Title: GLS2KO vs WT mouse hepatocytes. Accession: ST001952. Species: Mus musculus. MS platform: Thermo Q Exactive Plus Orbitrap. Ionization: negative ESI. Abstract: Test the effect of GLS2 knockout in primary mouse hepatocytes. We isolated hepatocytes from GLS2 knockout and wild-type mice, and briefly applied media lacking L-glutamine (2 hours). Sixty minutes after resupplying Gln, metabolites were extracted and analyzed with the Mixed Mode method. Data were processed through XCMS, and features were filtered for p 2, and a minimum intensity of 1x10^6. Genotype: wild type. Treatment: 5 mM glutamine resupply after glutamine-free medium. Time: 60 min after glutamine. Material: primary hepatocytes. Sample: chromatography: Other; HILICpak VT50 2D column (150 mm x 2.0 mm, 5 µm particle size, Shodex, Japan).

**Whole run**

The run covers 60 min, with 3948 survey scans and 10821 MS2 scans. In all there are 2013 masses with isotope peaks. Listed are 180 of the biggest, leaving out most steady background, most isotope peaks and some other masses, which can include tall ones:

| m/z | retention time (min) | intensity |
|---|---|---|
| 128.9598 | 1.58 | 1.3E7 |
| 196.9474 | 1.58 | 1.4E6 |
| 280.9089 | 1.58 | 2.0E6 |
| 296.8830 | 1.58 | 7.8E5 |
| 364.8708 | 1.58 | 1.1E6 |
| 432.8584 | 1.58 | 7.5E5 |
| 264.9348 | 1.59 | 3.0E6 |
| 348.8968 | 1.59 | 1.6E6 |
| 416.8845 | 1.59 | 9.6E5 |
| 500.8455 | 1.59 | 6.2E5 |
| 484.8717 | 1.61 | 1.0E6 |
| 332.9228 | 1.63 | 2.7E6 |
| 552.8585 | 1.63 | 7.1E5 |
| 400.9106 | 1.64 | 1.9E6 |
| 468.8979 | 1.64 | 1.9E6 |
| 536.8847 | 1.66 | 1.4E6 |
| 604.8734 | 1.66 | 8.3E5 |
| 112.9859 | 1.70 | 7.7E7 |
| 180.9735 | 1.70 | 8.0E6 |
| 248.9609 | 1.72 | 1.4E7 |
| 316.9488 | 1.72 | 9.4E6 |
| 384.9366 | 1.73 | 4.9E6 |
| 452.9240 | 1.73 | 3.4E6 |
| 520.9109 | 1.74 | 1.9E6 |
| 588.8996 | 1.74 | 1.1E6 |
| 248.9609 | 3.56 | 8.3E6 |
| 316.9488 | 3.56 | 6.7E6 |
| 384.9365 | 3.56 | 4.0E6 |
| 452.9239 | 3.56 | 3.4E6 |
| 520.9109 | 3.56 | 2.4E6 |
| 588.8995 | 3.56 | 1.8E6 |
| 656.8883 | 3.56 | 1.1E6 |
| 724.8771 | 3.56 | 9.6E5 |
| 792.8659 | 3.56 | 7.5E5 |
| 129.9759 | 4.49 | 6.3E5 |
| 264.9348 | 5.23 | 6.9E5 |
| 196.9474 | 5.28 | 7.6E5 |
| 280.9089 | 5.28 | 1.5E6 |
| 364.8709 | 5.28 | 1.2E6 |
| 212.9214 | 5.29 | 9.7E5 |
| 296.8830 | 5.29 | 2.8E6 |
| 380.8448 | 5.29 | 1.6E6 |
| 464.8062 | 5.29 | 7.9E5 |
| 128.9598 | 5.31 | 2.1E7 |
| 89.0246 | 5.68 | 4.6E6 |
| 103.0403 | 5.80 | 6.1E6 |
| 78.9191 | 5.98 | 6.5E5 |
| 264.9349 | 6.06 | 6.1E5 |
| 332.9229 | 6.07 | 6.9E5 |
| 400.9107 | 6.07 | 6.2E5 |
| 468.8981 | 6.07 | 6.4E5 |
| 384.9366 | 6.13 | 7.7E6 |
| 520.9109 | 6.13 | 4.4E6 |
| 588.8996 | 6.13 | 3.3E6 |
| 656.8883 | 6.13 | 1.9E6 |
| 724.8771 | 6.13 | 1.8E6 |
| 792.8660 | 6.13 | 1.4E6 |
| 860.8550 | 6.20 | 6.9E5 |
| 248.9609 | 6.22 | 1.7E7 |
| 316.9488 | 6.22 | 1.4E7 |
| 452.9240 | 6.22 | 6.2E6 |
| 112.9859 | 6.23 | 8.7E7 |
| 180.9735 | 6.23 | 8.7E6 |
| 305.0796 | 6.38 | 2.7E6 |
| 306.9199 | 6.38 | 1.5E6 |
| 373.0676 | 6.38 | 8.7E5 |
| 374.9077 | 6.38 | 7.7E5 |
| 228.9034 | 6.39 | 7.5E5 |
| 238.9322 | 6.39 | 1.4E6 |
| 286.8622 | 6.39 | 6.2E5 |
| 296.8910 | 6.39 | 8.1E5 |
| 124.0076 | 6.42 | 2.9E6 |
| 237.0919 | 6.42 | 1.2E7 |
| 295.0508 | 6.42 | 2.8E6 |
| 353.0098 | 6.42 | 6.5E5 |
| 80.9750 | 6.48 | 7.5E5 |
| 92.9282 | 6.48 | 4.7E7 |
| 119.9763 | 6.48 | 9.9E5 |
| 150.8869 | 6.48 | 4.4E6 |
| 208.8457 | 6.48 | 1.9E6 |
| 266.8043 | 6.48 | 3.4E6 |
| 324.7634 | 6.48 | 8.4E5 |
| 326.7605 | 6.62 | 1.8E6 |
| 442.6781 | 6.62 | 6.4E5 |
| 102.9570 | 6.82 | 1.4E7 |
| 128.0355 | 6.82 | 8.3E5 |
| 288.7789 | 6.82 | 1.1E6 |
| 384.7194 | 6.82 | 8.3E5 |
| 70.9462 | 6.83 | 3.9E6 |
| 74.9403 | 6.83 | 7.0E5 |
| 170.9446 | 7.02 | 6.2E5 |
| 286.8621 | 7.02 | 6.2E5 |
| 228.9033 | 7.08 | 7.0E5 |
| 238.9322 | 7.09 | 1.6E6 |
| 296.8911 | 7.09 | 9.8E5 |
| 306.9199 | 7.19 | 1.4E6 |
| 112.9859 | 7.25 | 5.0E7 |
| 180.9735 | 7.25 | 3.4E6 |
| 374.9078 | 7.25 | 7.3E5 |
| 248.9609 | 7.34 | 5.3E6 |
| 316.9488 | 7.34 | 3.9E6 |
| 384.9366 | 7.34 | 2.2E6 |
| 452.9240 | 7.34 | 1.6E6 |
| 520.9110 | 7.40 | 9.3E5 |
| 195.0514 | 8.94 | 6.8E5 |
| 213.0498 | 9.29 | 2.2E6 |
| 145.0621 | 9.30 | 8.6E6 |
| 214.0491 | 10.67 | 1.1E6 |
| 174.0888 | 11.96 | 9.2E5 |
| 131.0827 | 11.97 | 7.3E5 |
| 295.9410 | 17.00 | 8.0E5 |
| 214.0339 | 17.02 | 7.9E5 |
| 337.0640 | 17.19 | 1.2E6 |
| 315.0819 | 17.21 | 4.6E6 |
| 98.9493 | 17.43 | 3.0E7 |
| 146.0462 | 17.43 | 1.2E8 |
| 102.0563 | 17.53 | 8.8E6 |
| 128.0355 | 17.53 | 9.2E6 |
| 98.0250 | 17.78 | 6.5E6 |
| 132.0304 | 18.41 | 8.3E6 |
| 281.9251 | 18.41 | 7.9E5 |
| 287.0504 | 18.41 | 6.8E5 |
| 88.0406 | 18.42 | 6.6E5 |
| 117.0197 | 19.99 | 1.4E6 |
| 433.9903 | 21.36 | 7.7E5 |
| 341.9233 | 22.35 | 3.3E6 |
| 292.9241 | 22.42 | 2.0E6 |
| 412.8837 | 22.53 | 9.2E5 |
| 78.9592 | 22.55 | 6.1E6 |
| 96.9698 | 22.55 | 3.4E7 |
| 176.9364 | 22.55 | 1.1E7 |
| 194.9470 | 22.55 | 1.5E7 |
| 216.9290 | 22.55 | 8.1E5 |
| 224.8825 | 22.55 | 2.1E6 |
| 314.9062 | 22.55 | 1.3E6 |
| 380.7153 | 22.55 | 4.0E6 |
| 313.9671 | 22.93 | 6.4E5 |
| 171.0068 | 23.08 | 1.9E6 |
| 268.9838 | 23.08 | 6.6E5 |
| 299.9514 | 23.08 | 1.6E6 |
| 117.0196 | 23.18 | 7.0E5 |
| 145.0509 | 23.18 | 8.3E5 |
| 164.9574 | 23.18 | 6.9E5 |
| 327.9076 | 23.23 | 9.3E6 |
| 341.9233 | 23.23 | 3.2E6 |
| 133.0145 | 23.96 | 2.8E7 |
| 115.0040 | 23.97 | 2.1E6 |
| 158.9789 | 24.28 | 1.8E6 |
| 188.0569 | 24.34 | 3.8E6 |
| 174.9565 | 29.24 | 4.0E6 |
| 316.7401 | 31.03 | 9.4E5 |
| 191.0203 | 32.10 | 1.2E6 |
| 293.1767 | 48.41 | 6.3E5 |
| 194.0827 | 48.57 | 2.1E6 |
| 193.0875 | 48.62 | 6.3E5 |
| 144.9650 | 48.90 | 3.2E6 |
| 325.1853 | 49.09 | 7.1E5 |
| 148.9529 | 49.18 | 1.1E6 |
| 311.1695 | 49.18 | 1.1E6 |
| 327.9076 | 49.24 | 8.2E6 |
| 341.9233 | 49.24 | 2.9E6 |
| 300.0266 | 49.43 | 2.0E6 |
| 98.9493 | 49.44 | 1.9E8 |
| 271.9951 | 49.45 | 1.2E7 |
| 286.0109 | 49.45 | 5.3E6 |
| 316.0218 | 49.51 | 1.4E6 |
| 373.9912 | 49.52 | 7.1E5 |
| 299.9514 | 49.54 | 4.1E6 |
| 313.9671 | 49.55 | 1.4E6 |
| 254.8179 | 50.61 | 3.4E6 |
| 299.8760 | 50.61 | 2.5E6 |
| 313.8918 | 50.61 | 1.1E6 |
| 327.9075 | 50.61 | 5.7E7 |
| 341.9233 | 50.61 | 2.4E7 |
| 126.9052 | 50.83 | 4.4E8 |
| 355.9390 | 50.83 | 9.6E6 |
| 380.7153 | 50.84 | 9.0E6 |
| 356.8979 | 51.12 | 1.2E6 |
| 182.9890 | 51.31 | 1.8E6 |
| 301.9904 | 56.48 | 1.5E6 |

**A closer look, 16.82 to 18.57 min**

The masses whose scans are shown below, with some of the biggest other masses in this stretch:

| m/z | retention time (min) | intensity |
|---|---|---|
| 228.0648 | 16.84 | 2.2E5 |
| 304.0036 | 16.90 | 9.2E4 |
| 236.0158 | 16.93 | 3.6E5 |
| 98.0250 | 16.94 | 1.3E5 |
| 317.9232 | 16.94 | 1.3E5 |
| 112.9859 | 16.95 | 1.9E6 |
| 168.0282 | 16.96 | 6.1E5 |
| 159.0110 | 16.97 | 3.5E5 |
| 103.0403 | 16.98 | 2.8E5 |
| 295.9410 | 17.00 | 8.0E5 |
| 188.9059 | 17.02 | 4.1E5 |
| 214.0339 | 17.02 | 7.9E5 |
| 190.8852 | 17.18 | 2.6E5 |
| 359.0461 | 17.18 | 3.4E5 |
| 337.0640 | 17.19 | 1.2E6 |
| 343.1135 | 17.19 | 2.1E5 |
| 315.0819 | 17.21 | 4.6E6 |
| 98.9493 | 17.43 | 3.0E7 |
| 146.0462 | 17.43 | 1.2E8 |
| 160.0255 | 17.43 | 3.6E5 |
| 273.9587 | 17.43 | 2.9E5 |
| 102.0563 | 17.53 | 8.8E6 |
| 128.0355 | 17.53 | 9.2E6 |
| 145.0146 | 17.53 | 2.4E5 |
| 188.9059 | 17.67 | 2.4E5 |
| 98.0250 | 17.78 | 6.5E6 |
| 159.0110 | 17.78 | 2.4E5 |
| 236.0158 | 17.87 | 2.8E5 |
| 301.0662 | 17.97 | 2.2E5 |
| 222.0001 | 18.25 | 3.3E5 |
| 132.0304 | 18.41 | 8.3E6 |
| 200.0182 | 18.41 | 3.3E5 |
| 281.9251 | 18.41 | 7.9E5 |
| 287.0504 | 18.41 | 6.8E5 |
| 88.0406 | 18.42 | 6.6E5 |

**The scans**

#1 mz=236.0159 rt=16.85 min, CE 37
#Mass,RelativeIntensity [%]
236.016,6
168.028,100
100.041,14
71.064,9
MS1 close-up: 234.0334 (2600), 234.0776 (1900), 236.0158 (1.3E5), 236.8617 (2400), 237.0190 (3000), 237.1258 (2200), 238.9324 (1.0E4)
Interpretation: Likely salt cluster ion: C6H8NO6Na2-. This scan alone may not settle the call.

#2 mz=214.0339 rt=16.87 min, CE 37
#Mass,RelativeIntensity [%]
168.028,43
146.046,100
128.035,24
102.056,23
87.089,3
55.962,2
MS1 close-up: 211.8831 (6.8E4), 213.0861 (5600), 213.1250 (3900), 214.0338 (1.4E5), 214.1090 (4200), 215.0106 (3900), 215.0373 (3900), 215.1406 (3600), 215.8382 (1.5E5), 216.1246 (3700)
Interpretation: Best ion formula, uncertain: C6H9NNaO6-. Another ion of the same compound would help confirm this.
Peaks:
168.028: C5H7NNaO4- loss of CH2O2
146.046: C5H8NO4- loss of CHNaO2
128.035: C5H6NO3- loss of CH3NaO3
102.056: C4H8NO2-

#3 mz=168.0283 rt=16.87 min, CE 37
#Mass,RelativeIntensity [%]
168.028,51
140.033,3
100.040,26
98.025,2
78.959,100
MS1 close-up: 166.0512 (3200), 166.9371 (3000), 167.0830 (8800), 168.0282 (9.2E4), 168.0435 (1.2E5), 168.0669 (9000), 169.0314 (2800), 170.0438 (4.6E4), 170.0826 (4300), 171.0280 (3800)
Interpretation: Appears at about the same time as scan 2, which has this ion among its fragments, so it may be a piece formed before the scan. Without that clue: The ion is C5H7NNaO4-. Another ion of the same compound would help confirm this. Much of the strong signal is not assigned to this ion. The spectrum may be mixed.

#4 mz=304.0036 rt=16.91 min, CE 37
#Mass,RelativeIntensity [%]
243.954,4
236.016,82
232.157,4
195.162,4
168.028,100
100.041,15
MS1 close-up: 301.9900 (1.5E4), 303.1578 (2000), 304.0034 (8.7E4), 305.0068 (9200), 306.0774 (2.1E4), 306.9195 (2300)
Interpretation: Likely salt cluster ion: C7H9NO8Na3-.

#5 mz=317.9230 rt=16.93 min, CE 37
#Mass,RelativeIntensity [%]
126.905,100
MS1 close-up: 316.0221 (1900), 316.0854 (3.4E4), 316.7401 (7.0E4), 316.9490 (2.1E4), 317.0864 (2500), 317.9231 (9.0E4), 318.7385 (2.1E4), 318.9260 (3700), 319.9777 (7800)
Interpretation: Likely inorganic or metal-containing ion.

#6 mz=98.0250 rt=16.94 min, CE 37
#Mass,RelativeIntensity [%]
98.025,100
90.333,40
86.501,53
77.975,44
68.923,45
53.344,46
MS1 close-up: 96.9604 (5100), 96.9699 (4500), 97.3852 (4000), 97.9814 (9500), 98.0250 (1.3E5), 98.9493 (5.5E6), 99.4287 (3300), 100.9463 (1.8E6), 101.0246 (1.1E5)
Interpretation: Best ion formula, uncertain: C4H4NO2-. Another ion of the same compound would help confirm this. Much of the strong signal is not assigned to this ion.

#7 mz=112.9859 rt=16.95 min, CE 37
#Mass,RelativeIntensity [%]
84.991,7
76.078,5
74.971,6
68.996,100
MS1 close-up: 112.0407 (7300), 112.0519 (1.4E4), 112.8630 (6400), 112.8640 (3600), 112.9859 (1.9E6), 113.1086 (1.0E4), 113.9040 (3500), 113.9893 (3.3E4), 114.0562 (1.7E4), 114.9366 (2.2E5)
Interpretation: [M-H]- of C2HF3O2, probably Trifluoroacetic acid, O=C(O)C(F)(F)F.
Candidates for C2HF3O2 [M-H]-, with the chance of each:
0.78 Trifluoroacetic acid, O=C(O)C(F)(F)F
0.22 none of these
Peaks:
84.991: CF3O- loss of CO
68.996: CF3- loss of CO2

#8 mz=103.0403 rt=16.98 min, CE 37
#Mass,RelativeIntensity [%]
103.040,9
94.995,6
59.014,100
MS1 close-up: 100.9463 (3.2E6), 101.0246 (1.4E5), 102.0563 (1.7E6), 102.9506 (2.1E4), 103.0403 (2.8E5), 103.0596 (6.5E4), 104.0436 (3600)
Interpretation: The ion is C4H7O3-. This scan alone may not settle the call.
Peaks:
103.040: C4H7O3- precursor
59.014: C2H3O2- loss of C2H4O

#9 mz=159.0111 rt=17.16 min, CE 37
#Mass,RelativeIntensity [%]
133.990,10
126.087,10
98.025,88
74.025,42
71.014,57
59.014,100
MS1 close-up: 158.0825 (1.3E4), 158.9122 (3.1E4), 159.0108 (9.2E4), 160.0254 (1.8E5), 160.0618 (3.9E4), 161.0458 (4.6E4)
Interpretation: Unknown.

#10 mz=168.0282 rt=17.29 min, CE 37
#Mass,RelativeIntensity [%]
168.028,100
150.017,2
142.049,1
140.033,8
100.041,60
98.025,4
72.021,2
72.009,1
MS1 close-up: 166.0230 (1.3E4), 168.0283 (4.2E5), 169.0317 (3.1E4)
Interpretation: This mass peaks at the same time as that of scan 2, which has this ion among its fragments, so it may be a piece broken off in the ion source. Going by this scan only: Likely formula C5H9NO4 ([M+Na-2H]-, ion C5H7NNaO4-). Another ion of the same compound would help confirm this.
Peaks:
168.028: C5H7NNaO4- precursor
140.033: C4H7NNaO3- loss of CO
100.041: C4H6NO2- loss of CHNaO2
98.025: C4H4NO2- loss of CH3NaO2

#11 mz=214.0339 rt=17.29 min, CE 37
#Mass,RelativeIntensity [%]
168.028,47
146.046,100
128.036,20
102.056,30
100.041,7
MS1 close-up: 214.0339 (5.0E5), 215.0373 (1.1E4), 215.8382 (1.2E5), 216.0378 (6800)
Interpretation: Elutes with scan 10, and the two masses fit one molecule, C5H9NO4, as [M+Na-2H]- there and [M-H+HCOONa]- here. So this ion is probably C6H9NNaO6-.
Peaks:
168.028: C5H7NNaO4- loss of CH2O2
146.046: C5H8NO4- loss of CHNaO2
128.036: C5H6NO3- loss of CH3NaO3
102.056: C4H8NO2-
100.041: C4H6NO2-

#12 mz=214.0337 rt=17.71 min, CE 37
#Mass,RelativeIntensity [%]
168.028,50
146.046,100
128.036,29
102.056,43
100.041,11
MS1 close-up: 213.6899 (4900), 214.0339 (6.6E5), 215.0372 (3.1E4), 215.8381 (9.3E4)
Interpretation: This mass peaks at the same time as that of scan 10, and together they fit one molecule, C5H9NO4, as [M+Na-2H]- there and [M-H+HCOONa]- here. The ion is then C6H9NNaO6-.
Peaks:
168.028: C5H7NNaO4- loss of CH2O2
146.046: C5H8NO4- loss of CHNaO2
128.036: C5H6NO3- loss of CH3NaO3
102.056: C4H8NO2-
100.041: C4H6NO2-

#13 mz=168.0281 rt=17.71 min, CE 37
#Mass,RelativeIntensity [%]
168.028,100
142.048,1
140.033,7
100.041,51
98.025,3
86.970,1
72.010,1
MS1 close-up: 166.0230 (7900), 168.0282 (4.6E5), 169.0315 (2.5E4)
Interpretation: This mass peaks at the same time as that of scan 2, which has this ion among its fragments, so it may be a piece formed before the scan. Without that clue: [M+Na-2H]- of C5H9NO4, probably glutamic acid, NC(CCC(=O)O)C(=O)O. Another ion of the same compound would help confirm this.
Peaks:
168.028: C5H7NNaO4- precursor
140.033: C4H7NNaO3- loss of CO
100.041: C4H6NO2- loss of CHNaO2
98.025: C4H4NO2- loss of CH3NaO2

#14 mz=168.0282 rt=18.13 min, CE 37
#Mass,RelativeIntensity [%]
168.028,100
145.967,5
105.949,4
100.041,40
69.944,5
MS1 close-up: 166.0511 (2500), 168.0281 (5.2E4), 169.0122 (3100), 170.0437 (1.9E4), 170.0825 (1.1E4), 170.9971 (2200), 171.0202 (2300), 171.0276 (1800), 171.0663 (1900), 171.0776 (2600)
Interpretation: This mass peaks at the same time as that of scan 2, whose fragments include this mass, so it may be a piece broken off in the ion source. Without that clue: The ion is C5H7NNaO4-. Another ion of the same compound would help confirm this.
Peaks:
168.028: C5H7NNaO4- precursor
100.041: C4H6NO2- loss of CHNaO2

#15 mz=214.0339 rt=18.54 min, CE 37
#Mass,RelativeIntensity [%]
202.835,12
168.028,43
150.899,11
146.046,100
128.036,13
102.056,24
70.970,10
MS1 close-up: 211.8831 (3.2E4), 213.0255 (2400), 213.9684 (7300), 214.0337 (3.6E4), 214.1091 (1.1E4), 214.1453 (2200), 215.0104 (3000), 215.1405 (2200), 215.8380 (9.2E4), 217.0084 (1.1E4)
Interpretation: This mass peaks at the same time as that of scan 13, and the two masses fit one molecule, C5H9NO4, as [M+Na-2H]- there and [M-H+HCOONa]- here. So this ion is probably C6H9NNaO6-.
Peaks:
168.028: C5H7NNaO4- loss of CH2O2
146.046: C5H8NO4- loss of CHNaO2
128.036: C5H6NO3- loss of CH3NaO3
102.056: C4H8NO2-

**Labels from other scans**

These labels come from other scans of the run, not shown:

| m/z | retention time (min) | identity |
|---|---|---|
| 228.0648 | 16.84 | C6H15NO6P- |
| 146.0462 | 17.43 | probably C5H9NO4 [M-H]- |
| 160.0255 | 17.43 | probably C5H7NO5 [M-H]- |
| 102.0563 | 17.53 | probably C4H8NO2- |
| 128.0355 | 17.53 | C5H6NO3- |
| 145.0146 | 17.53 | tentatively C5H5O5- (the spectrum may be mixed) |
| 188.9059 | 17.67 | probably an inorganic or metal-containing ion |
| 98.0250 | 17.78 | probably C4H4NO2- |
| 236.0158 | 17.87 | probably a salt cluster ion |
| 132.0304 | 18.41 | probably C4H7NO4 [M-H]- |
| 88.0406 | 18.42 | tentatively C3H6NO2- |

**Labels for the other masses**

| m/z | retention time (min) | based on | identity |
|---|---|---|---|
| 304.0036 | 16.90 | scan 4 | probably a salt cluster ion |
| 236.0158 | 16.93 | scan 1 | probably a salt cluster ion |
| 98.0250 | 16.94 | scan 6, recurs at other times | tentatively C4H4NO2- (the spectrum may be mixed) (perhaps background, or a peak's tail) |
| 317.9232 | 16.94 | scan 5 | probably an inorganic or metal-containing ion |
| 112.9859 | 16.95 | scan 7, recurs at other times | likely Trifluoroacetic acid, C2HF3O2 [M-H]-, usually a lab contaminant (perhaps background, or a peak's tail) |
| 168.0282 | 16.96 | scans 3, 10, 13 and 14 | likely glutamic acid, C5H9NO4 [M+Na-2H]- |
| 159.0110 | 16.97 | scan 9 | unlabelled |
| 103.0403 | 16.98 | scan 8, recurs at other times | probably C4H7O3- (perhaps background, or a peak's tail) |
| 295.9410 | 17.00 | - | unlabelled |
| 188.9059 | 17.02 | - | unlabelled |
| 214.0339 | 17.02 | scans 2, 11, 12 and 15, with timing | probably [M-H+HCOONa]- of the molecule that gives 168.0282 (likely glutamic acid) |
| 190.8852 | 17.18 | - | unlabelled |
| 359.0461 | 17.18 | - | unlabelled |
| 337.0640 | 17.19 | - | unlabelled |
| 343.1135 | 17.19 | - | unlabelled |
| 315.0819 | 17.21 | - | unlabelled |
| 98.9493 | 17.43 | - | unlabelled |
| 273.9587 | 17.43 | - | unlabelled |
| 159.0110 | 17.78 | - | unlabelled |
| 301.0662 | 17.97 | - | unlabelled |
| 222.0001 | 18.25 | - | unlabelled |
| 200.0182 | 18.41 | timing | probably [M-H+HCOONa]- of the molecule that gives 132.0304 (C4H7NO4) |
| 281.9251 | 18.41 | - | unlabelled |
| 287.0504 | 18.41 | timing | probably [2M+Na-2H]- of the molecule that gives 132.0304 (C4H7NO4) |

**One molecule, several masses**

- At 16.96 min, 2 masses probably come from one molecule, likely glutamic acid (C5H9NO4): 168.0282 [M+Na-2H]- and 214.0339 [M-H+HCOONa]-.
- At 18.41 min, 3 masses probably come from one molecule, C4H7NO4: 132.0304 [M-H]-, 200.0182 [M-H+HCOONa]- and 287.0504 [2M+Na-2H]-.